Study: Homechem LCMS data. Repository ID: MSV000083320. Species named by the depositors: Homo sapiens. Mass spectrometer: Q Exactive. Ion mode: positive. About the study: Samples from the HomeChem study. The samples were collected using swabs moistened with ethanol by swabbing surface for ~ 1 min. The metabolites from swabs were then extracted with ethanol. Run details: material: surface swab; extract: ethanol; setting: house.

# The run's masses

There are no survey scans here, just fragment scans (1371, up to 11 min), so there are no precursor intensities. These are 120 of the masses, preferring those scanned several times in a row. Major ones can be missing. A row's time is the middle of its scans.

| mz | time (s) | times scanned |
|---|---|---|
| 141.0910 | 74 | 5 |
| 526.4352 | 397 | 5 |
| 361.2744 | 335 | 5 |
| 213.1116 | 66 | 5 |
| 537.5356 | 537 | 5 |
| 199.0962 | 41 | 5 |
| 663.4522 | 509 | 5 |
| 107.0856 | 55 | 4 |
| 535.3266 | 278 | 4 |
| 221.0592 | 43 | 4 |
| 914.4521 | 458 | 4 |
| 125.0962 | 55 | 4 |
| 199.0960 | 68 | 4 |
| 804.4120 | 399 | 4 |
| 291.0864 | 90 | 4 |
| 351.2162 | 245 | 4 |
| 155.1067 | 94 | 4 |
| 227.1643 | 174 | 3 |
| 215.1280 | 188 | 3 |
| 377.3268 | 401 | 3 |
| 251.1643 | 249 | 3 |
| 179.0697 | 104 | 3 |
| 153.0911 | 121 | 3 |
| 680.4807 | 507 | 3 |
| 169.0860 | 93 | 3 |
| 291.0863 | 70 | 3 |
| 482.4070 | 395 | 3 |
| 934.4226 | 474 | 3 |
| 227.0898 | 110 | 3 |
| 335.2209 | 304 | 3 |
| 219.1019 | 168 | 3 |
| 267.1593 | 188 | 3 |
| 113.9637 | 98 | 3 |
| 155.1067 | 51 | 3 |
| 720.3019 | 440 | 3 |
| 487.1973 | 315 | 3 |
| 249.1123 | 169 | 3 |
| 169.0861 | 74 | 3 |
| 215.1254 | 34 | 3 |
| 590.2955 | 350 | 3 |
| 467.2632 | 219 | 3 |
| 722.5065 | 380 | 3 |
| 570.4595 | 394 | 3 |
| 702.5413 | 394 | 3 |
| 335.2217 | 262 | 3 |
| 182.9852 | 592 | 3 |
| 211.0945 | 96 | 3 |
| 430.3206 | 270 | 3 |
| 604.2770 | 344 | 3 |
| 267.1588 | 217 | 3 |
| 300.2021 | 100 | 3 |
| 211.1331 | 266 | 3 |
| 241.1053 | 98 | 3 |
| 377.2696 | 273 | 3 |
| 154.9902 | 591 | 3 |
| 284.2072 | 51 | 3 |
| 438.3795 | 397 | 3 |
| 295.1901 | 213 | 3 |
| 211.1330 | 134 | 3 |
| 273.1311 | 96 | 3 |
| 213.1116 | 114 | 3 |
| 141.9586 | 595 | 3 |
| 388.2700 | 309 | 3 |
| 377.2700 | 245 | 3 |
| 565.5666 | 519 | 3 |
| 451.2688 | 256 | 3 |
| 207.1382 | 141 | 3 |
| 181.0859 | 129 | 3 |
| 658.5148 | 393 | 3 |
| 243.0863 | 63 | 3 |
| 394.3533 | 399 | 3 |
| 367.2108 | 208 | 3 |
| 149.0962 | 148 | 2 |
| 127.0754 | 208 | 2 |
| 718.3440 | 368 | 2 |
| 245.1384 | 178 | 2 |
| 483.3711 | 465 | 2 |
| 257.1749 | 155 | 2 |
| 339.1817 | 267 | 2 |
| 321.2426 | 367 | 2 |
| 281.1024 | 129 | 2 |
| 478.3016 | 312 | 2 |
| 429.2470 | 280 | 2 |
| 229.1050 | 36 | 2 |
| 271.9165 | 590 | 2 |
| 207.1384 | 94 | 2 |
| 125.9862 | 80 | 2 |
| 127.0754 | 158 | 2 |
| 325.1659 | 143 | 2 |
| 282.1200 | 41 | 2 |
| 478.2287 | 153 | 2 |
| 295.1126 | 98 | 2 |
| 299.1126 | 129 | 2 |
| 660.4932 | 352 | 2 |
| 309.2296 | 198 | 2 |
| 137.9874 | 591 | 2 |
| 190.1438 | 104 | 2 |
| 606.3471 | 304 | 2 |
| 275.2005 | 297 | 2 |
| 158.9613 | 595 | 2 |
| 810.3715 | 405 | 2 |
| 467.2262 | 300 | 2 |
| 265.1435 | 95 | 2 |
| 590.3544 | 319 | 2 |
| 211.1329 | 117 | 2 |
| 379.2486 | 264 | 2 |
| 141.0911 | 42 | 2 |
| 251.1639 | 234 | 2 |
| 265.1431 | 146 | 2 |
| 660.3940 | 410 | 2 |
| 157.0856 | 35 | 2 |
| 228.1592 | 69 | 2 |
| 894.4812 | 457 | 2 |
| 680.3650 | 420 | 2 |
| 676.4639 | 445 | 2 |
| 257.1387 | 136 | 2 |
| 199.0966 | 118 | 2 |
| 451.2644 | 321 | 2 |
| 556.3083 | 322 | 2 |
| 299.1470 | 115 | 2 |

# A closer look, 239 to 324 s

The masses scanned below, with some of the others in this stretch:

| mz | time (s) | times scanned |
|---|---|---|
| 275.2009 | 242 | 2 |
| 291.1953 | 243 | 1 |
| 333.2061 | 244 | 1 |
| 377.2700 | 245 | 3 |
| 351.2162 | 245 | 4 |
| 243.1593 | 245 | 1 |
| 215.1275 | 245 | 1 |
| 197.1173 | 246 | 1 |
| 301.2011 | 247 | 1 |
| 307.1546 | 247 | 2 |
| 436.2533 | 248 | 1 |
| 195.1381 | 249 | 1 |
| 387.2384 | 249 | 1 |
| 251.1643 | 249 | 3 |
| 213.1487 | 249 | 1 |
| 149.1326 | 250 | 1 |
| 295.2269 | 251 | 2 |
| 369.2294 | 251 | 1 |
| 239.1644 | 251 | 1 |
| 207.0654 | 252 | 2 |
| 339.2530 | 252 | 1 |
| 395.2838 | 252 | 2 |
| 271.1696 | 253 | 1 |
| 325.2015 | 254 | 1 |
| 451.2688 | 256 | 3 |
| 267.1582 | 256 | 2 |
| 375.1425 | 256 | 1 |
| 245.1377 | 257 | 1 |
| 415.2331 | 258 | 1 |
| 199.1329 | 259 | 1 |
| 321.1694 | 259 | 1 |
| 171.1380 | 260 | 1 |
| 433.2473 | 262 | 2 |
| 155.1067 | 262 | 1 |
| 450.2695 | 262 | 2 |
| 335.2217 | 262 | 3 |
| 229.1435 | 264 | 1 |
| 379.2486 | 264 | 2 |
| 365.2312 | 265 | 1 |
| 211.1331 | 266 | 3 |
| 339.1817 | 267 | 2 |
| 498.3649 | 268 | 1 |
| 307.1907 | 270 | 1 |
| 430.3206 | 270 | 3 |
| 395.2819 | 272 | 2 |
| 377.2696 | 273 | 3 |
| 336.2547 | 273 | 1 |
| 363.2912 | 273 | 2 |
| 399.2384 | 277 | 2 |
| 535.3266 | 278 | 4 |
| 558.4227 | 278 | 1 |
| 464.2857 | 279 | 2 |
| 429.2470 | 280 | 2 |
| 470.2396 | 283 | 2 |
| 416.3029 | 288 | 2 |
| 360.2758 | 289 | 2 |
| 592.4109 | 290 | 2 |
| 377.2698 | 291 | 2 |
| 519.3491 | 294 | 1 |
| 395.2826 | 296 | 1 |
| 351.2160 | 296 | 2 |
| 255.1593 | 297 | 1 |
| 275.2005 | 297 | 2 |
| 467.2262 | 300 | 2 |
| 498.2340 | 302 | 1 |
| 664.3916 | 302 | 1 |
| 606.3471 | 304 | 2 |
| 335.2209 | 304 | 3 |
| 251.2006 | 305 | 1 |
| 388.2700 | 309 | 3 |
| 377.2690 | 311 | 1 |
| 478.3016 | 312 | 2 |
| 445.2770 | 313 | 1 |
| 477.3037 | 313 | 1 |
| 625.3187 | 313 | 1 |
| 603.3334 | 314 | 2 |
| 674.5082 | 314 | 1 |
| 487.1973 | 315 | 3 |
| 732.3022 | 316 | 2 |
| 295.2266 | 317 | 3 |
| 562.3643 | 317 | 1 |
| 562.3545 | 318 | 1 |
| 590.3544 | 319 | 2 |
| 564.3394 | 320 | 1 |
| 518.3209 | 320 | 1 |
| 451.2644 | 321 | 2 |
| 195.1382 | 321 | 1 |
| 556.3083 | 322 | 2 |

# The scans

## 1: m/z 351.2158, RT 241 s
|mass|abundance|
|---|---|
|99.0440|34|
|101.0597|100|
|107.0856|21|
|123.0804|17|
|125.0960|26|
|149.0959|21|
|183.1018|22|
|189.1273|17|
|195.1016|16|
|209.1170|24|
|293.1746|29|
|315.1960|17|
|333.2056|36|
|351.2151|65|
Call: Composition C20H31O5+; not identified further.
Peak formulas, by exact mass:
99.0440 C5H7O2+
101.0597 C5H9O2+
107.0856 C8H11+
123.0804 C8H11O+
125.0960 C8H13O+
149.0959 C10H13O+
183.1018 C10H15O3+
189.1273 C13H17O+
195.1016 C11H15O3+
209.1170 C12H17O3+
293.1746 C17H25O4+
315.1960 C20H27O3+
333.2056 C20H29O4+
351.2151 precursor

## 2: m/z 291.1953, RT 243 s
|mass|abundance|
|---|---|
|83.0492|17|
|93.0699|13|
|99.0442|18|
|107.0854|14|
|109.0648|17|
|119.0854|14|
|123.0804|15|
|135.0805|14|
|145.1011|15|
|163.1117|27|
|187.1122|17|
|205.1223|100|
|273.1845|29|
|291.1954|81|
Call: Composition C18H27O3+; not identified further.
Peak formulas, by exact mass:
83.0492 C5H7O+
93.0699 C7H9+
99.0442 C5H7O2+
107.0854 C8H11+
109.0648 C7H9O+
119.0854 C9H11+
123.0804 C8H11O+
135.0805 C9H11O+
145.1011 C11H13+
163.1117 C11H15O+
187.1122 C13H15O+
205.1223 C13H17O2+
273.1845 C18H25O2+
291.1954 precursor

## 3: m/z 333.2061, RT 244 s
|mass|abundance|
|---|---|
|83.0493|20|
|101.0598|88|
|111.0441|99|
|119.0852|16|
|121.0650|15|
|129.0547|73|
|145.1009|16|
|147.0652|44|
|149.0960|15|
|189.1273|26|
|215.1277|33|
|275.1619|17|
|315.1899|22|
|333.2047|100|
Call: Composition C20H29O4+; not identified further.
Peak formulas, by exact mass:
83.0493 C5H7O+
101.0598 C5H9O2+
111.0441 C6H7O2+
119.0852 C9H11+
121.0650 C8H9O+
129.0547 C6H9O3+
145.1009 C11H13+
147.0652 C6H11O4+
149.0960 C10H13O+
189.1273 C13H17O+
215.1277 C11H19O4+
333.2047 precursor

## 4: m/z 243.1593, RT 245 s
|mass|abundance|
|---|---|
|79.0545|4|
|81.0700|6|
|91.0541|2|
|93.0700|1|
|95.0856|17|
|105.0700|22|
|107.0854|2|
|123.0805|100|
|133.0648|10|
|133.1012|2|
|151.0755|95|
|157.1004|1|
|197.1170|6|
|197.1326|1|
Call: C13H23O4+; most likely C13H22O4 as [M+H]+. No structure assigned.
Peak formulas, by exact mass:
81.0700 C6H9+
95.0856 C7H11+
105.0700 C8H9+
123.0805 C8H11O+
133.0648 C9H9O+
197.1170 C11H17O3+

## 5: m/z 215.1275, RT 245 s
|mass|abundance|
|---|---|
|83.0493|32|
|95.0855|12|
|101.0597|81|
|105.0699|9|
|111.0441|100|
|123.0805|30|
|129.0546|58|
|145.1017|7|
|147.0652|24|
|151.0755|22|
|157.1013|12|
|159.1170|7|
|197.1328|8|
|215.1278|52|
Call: Composition C11H19O4+; not identified further.
Peak formulas, by exact mass:
83.0493 C5H7O+
95.0855 C7H11+
101.0597 C5H9O2+
105.0699 C8H9+
111.0441 C6H7O2+
123.0805 C8H11O+
129.0546 C6H9O3+
147.0652 C6H11O4+
151.0755 C9H11O2+
215.1278 precursor

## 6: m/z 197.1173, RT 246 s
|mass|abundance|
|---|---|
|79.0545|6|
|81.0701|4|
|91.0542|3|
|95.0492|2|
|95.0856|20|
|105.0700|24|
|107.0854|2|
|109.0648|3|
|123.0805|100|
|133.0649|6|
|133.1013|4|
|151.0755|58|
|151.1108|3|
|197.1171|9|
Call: Composition C11H17O3+; not identified further.
Peak formulas, by exact mass:
79.0545 C6H7+
95.0856 C7H11+
105.0700 C8H9+
123.0805 C8H11O+
133.0649 C9H9O+
133.1013 C10H13+
151.0755 C9H11O2+
197.1171 precursor

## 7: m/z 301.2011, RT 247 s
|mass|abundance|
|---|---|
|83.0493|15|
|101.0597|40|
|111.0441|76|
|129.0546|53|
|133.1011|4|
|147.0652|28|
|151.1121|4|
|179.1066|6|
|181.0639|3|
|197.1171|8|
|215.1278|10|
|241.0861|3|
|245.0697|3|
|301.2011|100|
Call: Composition C16H29O5+; not identified further.
Peak formulas, by exact mass:
83.0493 C5H7O+
101.0597 C5H9O2+
111.0441 C6H7O2+
129.0546 C6H9O3+
133.1011 C10H13+
147.0652 C6H11O4+
151.1121 C10H15O+
197.1171 C11H17O3+
215.1278 C11H19O4+
301.2011 precursor

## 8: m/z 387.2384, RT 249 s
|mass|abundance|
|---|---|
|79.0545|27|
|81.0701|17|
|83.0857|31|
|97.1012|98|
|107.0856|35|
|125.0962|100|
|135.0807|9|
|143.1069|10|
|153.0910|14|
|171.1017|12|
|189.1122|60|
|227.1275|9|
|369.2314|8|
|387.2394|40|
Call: Composition C20H35O7+; not identified further.
Peak formulas, by exact mass:
79.0545 C6H7+
81.0701 C6H9+
83.0857 C6H11+
97.1012 C7H13+
107.0856 C8H11+
125.0962 C8H13O+
135.0807 C9H11O+
143.1069 C8H15O2+
153.0910 C9H13O2+
171.1017 C9H15O3+
189.1122 C9H17O4+
227.1275 C12H19O4+
387.2394 precursor

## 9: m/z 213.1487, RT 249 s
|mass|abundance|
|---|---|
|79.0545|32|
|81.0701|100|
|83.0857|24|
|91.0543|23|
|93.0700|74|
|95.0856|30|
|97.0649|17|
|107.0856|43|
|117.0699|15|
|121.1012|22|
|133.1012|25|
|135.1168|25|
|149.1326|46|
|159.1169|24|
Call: Composition C12H21O3+; not identified further.
Peak formulas, by exact mass:
79.0545 C6H7+
81.0701 C6H9+
83.0857 C6H11+
91.0543 C7H7+
93.0700 C7H9+
95.0856 C7H11+
97.0649 C6H9O+
107.0856 C8H11+
117.0699 C9H9+
121.1012 C9H13+
133.1012 C10H13+
135.1168 C10H15+
149.1326 C11H17+
159.1169 C12H15+

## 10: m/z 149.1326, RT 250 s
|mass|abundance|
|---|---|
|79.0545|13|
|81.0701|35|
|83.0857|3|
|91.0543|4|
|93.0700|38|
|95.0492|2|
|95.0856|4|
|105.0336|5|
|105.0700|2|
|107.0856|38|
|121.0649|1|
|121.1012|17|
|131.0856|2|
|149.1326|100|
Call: Composition C11H17+; not identified further.
Peak formulas, by exact mass:
79.0545 C6H7+
81.0701 C6H9+
83.0857 C6H11+
91.0543 C7H7+
93.0700 C7H9+
95.0856 C7H11+
105.0700 C8H9+
107.0856 C8H11+
121.1012 C9H13+
149.1326 precursor

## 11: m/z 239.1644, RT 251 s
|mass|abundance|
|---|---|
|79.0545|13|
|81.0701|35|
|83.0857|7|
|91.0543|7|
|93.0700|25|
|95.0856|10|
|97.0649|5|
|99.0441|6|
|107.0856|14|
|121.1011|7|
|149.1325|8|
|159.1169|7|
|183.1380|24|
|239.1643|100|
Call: Composition C14H23O3+; not identified further.
Peak formulas, by exact mass:
79.0545 C6H7+
81.0701 C6H9+
83.0857 C6H11+
91.0543 C7H7+
93.0700 C7H9+
95.0856 C7H11+
97.0649 C6H9O+
99.0441 C5H7O2+
107.0856 C8H11+
121.1011 C9H13+
149.1325 C11H17+
159.1169 C12H15+
183.1380 C11H19O2+
239.1643 precursor

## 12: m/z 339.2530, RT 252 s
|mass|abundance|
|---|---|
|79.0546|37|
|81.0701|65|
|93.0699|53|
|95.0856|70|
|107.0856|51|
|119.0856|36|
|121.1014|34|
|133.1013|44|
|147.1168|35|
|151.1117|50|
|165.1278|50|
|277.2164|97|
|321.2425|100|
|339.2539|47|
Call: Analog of FA 18:3;O; mass difference +44.0262, +C2H4O. Formula C20H34O4, [M+H]+. The formula is firmer than the structure.
Peak formulas, by exact mass:
79.0546 C6H7+
81.0701 C6H9+
93.0699 C7H9+
95.0856 C7H11+
107.0856 C8H11+
119.0856 C9H11+
121.1014 C9H13+
133.1013 C10H13+
147.1168 C11H15+
151.1117 C10H15O+
165.1278 C11H17O+
277.2164 C18H29O2+
321.2425 C20H33O3+
339.2539 precursor

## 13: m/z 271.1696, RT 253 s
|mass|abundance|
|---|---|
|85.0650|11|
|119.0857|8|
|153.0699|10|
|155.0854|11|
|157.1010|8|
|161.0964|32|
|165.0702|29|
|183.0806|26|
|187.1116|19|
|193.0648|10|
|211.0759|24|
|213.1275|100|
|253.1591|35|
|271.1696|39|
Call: Composition C18H23O2+; not identified further.
Peak formulas, by exact mass:
85.0650 C5H9O+
119.0857 C9H11+
153.0699 C12H9+
155.0854 C12H11+
157.1010 C12H13+
161.0964 C11H13O+
183.0806 C13H11O+
187.1116 C13H15O+
213.1275 C15H17O+
253.1591 C18H21O+
271.1696 precursor

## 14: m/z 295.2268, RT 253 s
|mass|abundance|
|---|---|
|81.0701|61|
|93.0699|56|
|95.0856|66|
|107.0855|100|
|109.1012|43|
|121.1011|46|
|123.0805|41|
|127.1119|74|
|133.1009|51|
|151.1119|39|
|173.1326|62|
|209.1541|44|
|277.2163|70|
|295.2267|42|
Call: Composition C18H31O3+; not identified further.
Peak formulas, by exact mass:
81.0701 C6H9+
93.0699 C7H9+
95.0856 C7H11+
107.0855 C8H11+
109.1012 C8H13+
121.1011 C9H13+
123.0805 C8H11O+
127.1119 C8H15O+
133.1009 C10H13+
151.1119 C10H15O+
209.1541 C13H21O2+
277.2163 C18H29O2+
295.2267 precursor

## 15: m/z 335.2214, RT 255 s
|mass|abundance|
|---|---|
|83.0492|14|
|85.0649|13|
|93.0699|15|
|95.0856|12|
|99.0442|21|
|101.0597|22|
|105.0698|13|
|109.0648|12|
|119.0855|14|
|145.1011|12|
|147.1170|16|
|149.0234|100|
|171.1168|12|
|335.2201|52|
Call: Composition C20H31O4+; not identified further.
Peak formulas, by exact mass:
83.0492 C5H7O+
85.0649 C5H9O+
93.0699 C7H9+
95.0856 C7H11+
99.0442 C5H7O2+
101.0597 C5H9O2+
105.0698 C8H9+
109.0648 C7H9O+
119.0855 C9H11+
145.1011 C11H13+
147.1170 C11H15+
149.0234 C8H5O3+
171.1168 C13H15+
335.2201 precursor

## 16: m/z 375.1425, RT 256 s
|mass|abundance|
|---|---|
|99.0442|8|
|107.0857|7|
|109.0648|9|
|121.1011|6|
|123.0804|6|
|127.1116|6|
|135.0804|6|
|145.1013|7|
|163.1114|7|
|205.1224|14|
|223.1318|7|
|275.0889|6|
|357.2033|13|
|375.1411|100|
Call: Ion formula probably C18H24NaO7+. This ion alone may not settle the call.
Peak formulas, by exact mass:
99.0442 C5H7O2+
107.0857 C8H11+
109.0648 C7H9O+
121.1011 C9H13+
123.0804 C8H11O+
127.1116 C8H15O+
135.0804 C9H11O+
145.1013 C11H13+
163.1114 C11H15O+
205.1224 C13H17O2+
275.0889 C13H16NaO5+
375.1411 precursor

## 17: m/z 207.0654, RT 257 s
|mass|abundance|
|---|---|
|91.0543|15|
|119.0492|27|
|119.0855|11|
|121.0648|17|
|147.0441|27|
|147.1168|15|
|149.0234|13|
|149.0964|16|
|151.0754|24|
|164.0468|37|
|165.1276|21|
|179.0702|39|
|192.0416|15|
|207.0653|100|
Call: Composition C11H11O4+; not identified further.
Peak formulas, by exact mass:
91.0543 C7H7+
119.0492 C8H7O+
119.0855 C9H11+
121.0648 C8H9O+
147.0441 C9H7O2+
149.0234 C8H5O3+
151.0754 C9H11O2+
164.0468 C9H8O3+•
179.0702 C10H11O3+
192.0416 C10H8O4+•
207.0653 precursor

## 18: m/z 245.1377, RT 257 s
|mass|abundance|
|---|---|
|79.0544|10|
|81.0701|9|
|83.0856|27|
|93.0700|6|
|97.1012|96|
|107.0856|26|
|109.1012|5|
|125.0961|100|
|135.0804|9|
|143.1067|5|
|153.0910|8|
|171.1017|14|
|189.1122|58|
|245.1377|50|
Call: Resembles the [M+H]+ spectrum of Diethyl 2-methyl-3-oxosuccinate (CCOC(=O)C(=O)C(C)C(=O)OCC, m/z 203.0914); the precursor differs by +C3H6. Likely C12H20O5, observed as [M+H]+. The formula is firmer than the structure.
Peak formulas, by exact mass:
79.0544 C6H7+
81.0701 C6H9+
83.0856 C6H11+
93.0700 C7H9+
97.1012 C7H13+
107.0856 C8H11+
109.1012 C8H13+
125.0961 C8H13O+
135.0804 C9H11O+
153.0910 C9H13O2+
171.1017 C9H15O3+
189.1122 C9H17O4+
245.1377 precursor

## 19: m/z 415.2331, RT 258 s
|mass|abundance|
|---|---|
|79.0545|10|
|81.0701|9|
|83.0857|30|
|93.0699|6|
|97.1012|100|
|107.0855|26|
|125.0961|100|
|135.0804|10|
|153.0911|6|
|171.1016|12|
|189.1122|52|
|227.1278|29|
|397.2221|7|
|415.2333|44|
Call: Composition C21H35O8+; not identified further.
Peak formulas, by exact mass:
79.0545 C6H7+
81.0701 C6H9+
83.0857 C6H11+
93.0699 C7H9+
97.1012 C7H13+
107.0855 C8H11+
125.0961 C8H13O+
135.0804 C9H11O+
153.0911 C9H13O2+
171.1016 C9H15O3+
189.1122 C9H17O4+
227.1278 C12H19O4+
397.2221 C21H33O7+
415.2333 precursor

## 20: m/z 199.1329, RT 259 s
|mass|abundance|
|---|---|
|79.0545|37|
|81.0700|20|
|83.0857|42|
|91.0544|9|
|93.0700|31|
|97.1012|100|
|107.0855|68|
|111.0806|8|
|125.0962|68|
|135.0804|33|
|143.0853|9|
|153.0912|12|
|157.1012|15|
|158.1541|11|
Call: Composition C11H19O3+; not identified further.
Candidates for C11H20O4 [M+H-H2O]+, with the chance of each:
azelaic acid monoethyl ester, CCOC(=O)CCCCCCCC(=O)O: 0.30
other: 0.70
Peak formulas, by exact mass:
79.0545 C6H7+
81.0700 C6H9+
83.0857 C6H11+
91.0544 C7H7+
93.0700 C7H9+
97.1012 C7H13+
107.0855 C8H11+
111.0806 C7H11O+
125.0962 C8H13O+
135.0804 C9H11O+
153.0912 C9H13O2+

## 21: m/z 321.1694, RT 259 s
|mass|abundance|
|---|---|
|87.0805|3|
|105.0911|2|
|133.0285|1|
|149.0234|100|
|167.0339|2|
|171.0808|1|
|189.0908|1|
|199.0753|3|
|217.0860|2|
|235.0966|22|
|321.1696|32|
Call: Ion formula probably C18H25O5+.
Candidates, with the chance of each:
bis(3-hydroxy-2,2-dimethylpropyl) benzene-1,2-dicarboxylate, CC(C)(CO)COC(=O)c1ccccc1C(=O)OCC(C)(C)CO as [M+H-H2O]+: 0.06
O=C1OCCCCCOCCCCCOC(=O)c2ccccc21 as [M+H]+ (in silico): 0.04
other: 0.90
Peak formulas, by exact mass:
149.0234 C8H5O3+
235.0966 C13H15O4+
321.1696 precursor

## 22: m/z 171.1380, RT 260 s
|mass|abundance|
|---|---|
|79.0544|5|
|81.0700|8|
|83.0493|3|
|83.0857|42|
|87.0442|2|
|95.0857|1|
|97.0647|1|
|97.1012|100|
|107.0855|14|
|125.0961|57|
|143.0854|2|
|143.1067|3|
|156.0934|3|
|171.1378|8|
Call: Composition C10H19O2+; not identified further. Likely class: Fatty Acyls.
Peak formulas, by exact mass:
79.0544 C6H7+
81.0700 C6H9+
83.0857 C6H11+
97.1012 C7H13+
107.0855 C8H11+
125.0961 C8H13O+
171.1378 precursor

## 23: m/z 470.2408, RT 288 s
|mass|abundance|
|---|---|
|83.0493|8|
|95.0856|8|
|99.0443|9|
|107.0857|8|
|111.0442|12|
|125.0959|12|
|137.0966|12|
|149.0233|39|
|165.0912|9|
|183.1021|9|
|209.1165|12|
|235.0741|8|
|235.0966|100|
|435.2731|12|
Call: C23H36NO9+; most likely C23H32O9 as [M+NH4]+. No structure assigned.
Peak formulas, by exact mass:
83.0493 C5H7O+
95.0856 C7H11+
99.0443 C5H7O2+
107.0857 C8H11+
111.0442 C6H7O2+
125.0959 C8H13O+
137.0966 C9H13O+
149.0233 C8H5O3+
165.0912 C10H13O2+
183.1021 C10H15O3+
209.1165 C12H17O3+
235.0966 C13H15O4+

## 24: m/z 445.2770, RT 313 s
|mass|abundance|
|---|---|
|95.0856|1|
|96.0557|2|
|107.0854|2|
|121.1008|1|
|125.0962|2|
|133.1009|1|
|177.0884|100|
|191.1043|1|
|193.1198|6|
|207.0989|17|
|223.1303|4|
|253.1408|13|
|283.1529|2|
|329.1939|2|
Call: Ion formula probably C19H37N6O6+.
Peak formulas, by exact mass:
177.0884 C7H9N6+
193.1198 C8H13N6+
207.0989 C8H11N6O+
253.1408 C10H17N6O2+

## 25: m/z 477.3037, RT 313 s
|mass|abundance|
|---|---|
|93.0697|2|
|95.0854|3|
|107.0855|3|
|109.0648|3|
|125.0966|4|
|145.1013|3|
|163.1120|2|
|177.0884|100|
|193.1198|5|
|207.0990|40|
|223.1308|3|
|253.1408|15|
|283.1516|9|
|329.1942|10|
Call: No formula scored well. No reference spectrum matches.

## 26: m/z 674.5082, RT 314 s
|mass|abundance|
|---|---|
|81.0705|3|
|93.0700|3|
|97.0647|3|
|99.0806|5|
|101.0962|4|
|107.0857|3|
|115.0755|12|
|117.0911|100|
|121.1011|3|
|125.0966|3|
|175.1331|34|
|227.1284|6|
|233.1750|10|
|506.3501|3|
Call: Likely PPG (11), CC(O)COC(C)COC(C)COC(C)COC(C)COC(C)COC(C)COC(C)COC(C)COC(C)COC(C)CO (C33H68O12, [M+NH4]+). Likely class: Organooxygen compounds.
Candidates for C33H68O12 [M+NH4]+, with the chance of each:
PPG (11), CC(O)COC(C)COC(C)COC(C)COC(C)COC(C)COC(C)COC(C)COC(C)COC(C)COC(C)CO: 0.70
other: 0.30
Peak formulas, by exact mass:
99.0806 C6H11O+
101.0962 C6H13O+
115.0755 C6H11O2+
117.0911 C6H13O2+
175.1331 C9H19O3+
227.1284 C12H19O4+
233.1750 C12H25O4+

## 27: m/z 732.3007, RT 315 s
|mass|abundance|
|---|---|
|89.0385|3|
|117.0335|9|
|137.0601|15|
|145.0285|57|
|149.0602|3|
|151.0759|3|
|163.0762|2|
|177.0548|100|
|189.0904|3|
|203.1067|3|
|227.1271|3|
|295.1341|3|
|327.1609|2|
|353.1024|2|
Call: [M+NH4]+ of C40H42O12; best candidate, uncertain: COc1cc(C=CC(=O)OCC(Cc2ccc(O)c(OC)c2)C(COC(=O)C=Cc2ccc(O)c(OC)c2)Cc2ccc(O)c(OC)c2)ccc1O. Likely class: Dibenzylbutane lignans.
Candidates for C40H42O12 [M+NH4]+, with the chance of each:
COc1cc(C=CC(=O)OCC(Cc2ccc(O)c(OC)c2)C(COC(=O)C=Cc2ccc(O)c(OC)c2)Cc2ccc(O)c(OC)c2)ccc1O: 0.65
COc1ccc(C=CC(=O)OCC(Cc2ccc(O)c(OC)c2)C(COC(=O)C=Cc2ccc(O)c(OC)c2)Cc2ccc(O)c(OC)c2)cc1O: 0.07
other: 0.28
Peak formulas, by exact mass:
117.0335 C8H5O+
137.0601 C8H9O2+
145.0285 C9H5O2+
177.0548 C10H9O3+

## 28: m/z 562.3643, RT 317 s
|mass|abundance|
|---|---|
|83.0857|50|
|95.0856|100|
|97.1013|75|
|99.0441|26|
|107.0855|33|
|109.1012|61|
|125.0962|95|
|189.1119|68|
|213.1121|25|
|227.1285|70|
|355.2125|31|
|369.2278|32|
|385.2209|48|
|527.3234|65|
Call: Low-mass fragments fit 125.0962 C8H13O+, 109.1012 C8H13+, 107.0855 C8H11+, 99.0441 C5H7O2+, 97.1013 C7H13+, 95.0856 C7H11+, 83.0857 C6H11+. No formula scored well. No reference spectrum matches.

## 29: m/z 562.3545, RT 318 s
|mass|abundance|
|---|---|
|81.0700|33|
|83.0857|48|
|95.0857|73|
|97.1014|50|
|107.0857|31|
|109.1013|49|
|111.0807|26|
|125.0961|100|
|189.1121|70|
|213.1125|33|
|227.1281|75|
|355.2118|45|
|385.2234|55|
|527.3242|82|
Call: Low-mass fragments fit 125.0961 C8H13O+, 111.0807 C7H11O+, 109.1013 C8H13+, 107.0857 C8H11+, 97.1014 C7H13+, 95.0857 C7H11+, 83.0857 C6H11+, 81.0700 C6H9+. No formula scored well. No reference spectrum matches.

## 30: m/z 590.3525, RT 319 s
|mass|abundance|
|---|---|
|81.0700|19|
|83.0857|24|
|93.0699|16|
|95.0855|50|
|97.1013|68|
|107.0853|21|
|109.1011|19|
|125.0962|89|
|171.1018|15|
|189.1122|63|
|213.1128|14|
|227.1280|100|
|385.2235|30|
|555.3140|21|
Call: Neutral losses: H2O + NH3 to 555.3140. Low-mass fragments fit 171.1018 C9H15O3+, 125.0962 C8H13O+, 109.1011 C8H13+, 107.0853 C8H11+, 97.1013 C7H13+, 95.0855 C7H11+, 93.0699 C7H9+, 83.0857 C6H11+, 81.0700 C6H9+. Candidate ion formulas, none certain: C29H52NO11+ 0.31. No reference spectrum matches.

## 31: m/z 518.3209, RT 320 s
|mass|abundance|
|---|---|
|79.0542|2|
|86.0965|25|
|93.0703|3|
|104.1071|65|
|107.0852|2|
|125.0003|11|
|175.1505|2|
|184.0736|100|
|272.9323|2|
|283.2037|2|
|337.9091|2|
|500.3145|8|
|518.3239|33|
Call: Candidate ion formulas, none certain: C24H50NNaO7P+ 0.70. The first would be C24H50NO7P as [M+Na]+. Assuming C24H50NNaO7P+: assigned product ions: 104.1071 C5H14NO+, 86.0965 C5H12N+. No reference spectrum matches.

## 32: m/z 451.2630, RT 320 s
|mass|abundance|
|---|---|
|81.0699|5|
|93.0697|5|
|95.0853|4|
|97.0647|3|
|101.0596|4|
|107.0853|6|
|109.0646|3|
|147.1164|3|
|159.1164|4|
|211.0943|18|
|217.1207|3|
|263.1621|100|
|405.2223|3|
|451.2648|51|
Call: Low-mass fragments fit 107.0853 C8H11+, 93.0697 C7H9+. No formula scored well. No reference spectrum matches.

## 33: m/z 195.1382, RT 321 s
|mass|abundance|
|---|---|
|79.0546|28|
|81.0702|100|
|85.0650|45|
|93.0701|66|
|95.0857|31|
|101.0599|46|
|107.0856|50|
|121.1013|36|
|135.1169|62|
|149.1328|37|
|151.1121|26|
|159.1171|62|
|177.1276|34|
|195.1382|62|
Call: Composition C12H19O2+; not identified further.
Peak formulas, by exact mass:
79.0546 C6H7+
81.0702 C6H9+
85.0650 C5H9O+
93.0701 C7H9+
95.0857 C7H11+
101.0599 C5H9O2+
107.0856 C8H11+
121.1013 C9H13+
135.1169 C10H15+
149.1328 C11H17+
151.1121 C10H15O+
159.1171 C12H15+
177.1276 C12H17O+
195.1382 precursor

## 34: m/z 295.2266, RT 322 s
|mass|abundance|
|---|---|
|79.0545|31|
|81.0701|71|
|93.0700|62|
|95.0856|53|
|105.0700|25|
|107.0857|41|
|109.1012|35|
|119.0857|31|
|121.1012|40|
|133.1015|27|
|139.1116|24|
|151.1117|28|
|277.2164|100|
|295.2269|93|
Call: Composition C18H31O3+; not identified further.
Peak formulas, by exact mass:
79.0545 C6H7+
81.0701 C6H9+
93.0700 C7H9+
95.0856 C7H11+
105.0700 C8H9+
107.0857 C8H11+
109.1012 C8H13+
119.0857 C9H11+
121.1012 C9H13+
133.1015 C10H13+
139.1116 C9H15O+
151.1117 C10H15O+
277.2164 C18H29O2+
295.2269 precursor

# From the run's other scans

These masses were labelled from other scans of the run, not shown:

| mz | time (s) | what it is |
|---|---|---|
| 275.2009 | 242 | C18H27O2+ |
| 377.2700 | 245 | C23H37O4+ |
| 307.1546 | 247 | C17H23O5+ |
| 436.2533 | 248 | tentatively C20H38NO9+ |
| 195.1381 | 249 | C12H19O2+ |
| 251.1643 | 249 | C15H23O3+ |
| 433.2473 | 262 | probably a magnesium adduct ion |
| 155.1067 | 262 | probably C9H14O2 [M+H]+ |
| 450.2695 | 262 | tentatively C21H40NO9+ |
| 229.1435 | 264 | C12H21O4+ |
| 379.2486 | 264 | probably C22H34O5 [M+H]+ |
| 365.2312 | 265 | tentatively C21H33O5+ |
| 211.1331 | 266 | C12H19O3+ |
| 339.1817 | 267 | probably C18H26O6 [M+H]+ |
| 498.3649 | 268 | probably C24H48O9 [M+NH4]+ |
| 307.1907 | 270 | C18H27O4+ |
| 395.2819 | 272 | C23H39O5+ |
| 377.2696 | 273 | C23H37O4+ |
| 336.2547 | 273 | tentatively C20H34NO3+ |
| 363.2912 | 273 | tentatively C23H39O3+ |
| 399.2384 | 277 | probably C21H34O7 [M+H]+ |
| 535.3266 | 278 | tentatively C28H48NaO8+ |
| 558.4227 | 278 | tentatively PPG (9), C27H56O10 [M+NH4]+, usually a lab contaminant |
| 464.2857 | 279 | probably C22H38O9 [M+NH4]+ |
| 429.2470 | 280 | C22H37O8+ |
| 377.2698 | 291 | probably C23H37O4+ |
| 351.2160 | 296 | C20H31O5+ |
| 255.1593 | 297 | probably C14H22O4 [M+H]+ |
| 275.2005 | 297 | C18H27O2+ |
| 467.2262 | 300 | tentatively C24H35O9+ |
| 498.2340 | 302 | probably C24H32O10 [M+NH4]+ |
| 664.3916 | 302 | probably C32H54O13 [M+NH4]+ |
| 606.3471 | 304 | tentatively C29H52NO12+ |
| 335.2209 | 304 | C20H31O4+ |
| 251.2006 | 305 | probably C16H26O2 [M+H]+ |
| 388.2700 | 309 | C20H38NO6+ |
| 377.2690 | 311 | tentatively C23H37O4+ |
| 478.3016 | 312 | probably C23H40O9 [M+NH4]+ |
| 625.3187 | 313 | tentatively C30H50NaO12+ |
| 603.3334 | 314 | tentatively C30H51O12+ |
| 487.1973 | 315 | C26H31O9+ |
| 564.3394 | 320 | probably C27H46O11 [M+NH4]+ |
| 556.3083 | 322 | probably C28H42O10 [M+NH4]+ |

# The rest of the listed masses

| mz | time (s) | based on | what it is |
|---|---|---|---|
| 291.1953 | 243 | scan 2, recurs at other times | C18H27O3+ (perhaps background, or a peak's tail) |
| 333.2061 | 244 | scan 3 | C20H29O4+ |
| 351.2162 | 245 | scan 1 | C20H31O5+ |
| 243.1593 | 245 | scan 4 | probably C13H22O4 [M+H]+ |
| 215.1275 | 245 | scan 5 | C11H19O4+ |
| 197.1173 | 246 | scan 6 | C11H17O3+ |
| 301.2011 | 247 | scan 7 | C16H29O5+ |
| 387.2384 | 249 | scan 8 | C20H35O7+ |
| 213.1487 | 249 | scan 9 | C12H21O3+ |
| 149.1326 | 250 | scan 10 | C11H17+ |
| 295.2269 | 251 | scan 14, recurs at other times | C18H31O3+ (perhaps background, or a peak's tail) |
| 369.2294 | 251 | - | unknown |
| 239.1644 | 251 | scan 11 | C14H23O3+ |
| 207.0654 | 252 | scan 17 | C11H11O4+ |
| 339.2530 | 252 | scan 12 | probably C20H34O4 [M+H]+ |
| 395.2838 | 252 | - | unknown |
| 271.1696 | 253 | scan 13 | C18H23O2+ |
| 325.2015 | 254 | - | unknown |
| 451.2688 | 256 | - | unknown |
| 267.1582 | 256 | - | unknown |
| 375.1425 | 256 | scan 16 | tentatively C18H24NaO7+ |
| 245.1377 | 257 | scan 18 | probably C12H20O5 [M+H]+ |
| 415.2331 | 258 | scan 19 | C21H35O8+ |
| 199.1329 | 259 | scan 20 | C11H19O3+ |
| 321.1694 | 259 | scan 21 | tentatively C18H25O5+ |
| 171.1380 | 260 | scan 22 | C10H19O2+ |
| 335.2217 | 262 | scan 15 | C20H31O4+ |
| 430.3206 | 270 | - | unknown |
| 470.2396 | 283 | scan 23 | probably C23H32O9 [M+NH4]+ |
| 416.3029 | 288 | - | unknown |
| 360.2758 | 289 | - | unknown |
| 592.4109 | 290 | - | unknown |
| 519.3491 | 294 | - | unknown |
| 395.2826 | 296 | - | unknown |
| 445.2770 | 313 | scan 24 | tentatively C19H37N6O6+ |
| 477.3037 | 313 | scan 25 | unknown |
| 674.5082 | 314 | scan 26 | likely PPG (11), C33H68O12 [M+NH4]+, usually a lab contaminant |
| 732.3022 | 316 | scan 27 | tentatively COc1cc(C=CC(=O)OCC(Cc2ccc(O)c(OC)c2)C(COC(=O)C=Cc2ccc(O)c(OC)c2)Cc2ccc(O)c(OC)c2)ccc1O, C40H42O12 [M+NH4]+ |
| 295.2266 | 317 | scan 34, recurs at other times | C18H31O3+ (perhaps background, or a peak's tail) |
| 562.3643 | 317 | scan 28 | unknown |
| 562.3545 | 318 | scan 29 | unknown |
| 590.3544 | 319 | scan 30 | unknown |
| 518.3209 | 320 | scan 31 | unknown |
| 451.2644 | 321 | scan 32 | unknown |
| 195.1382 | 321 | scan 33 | C12H19O2+ |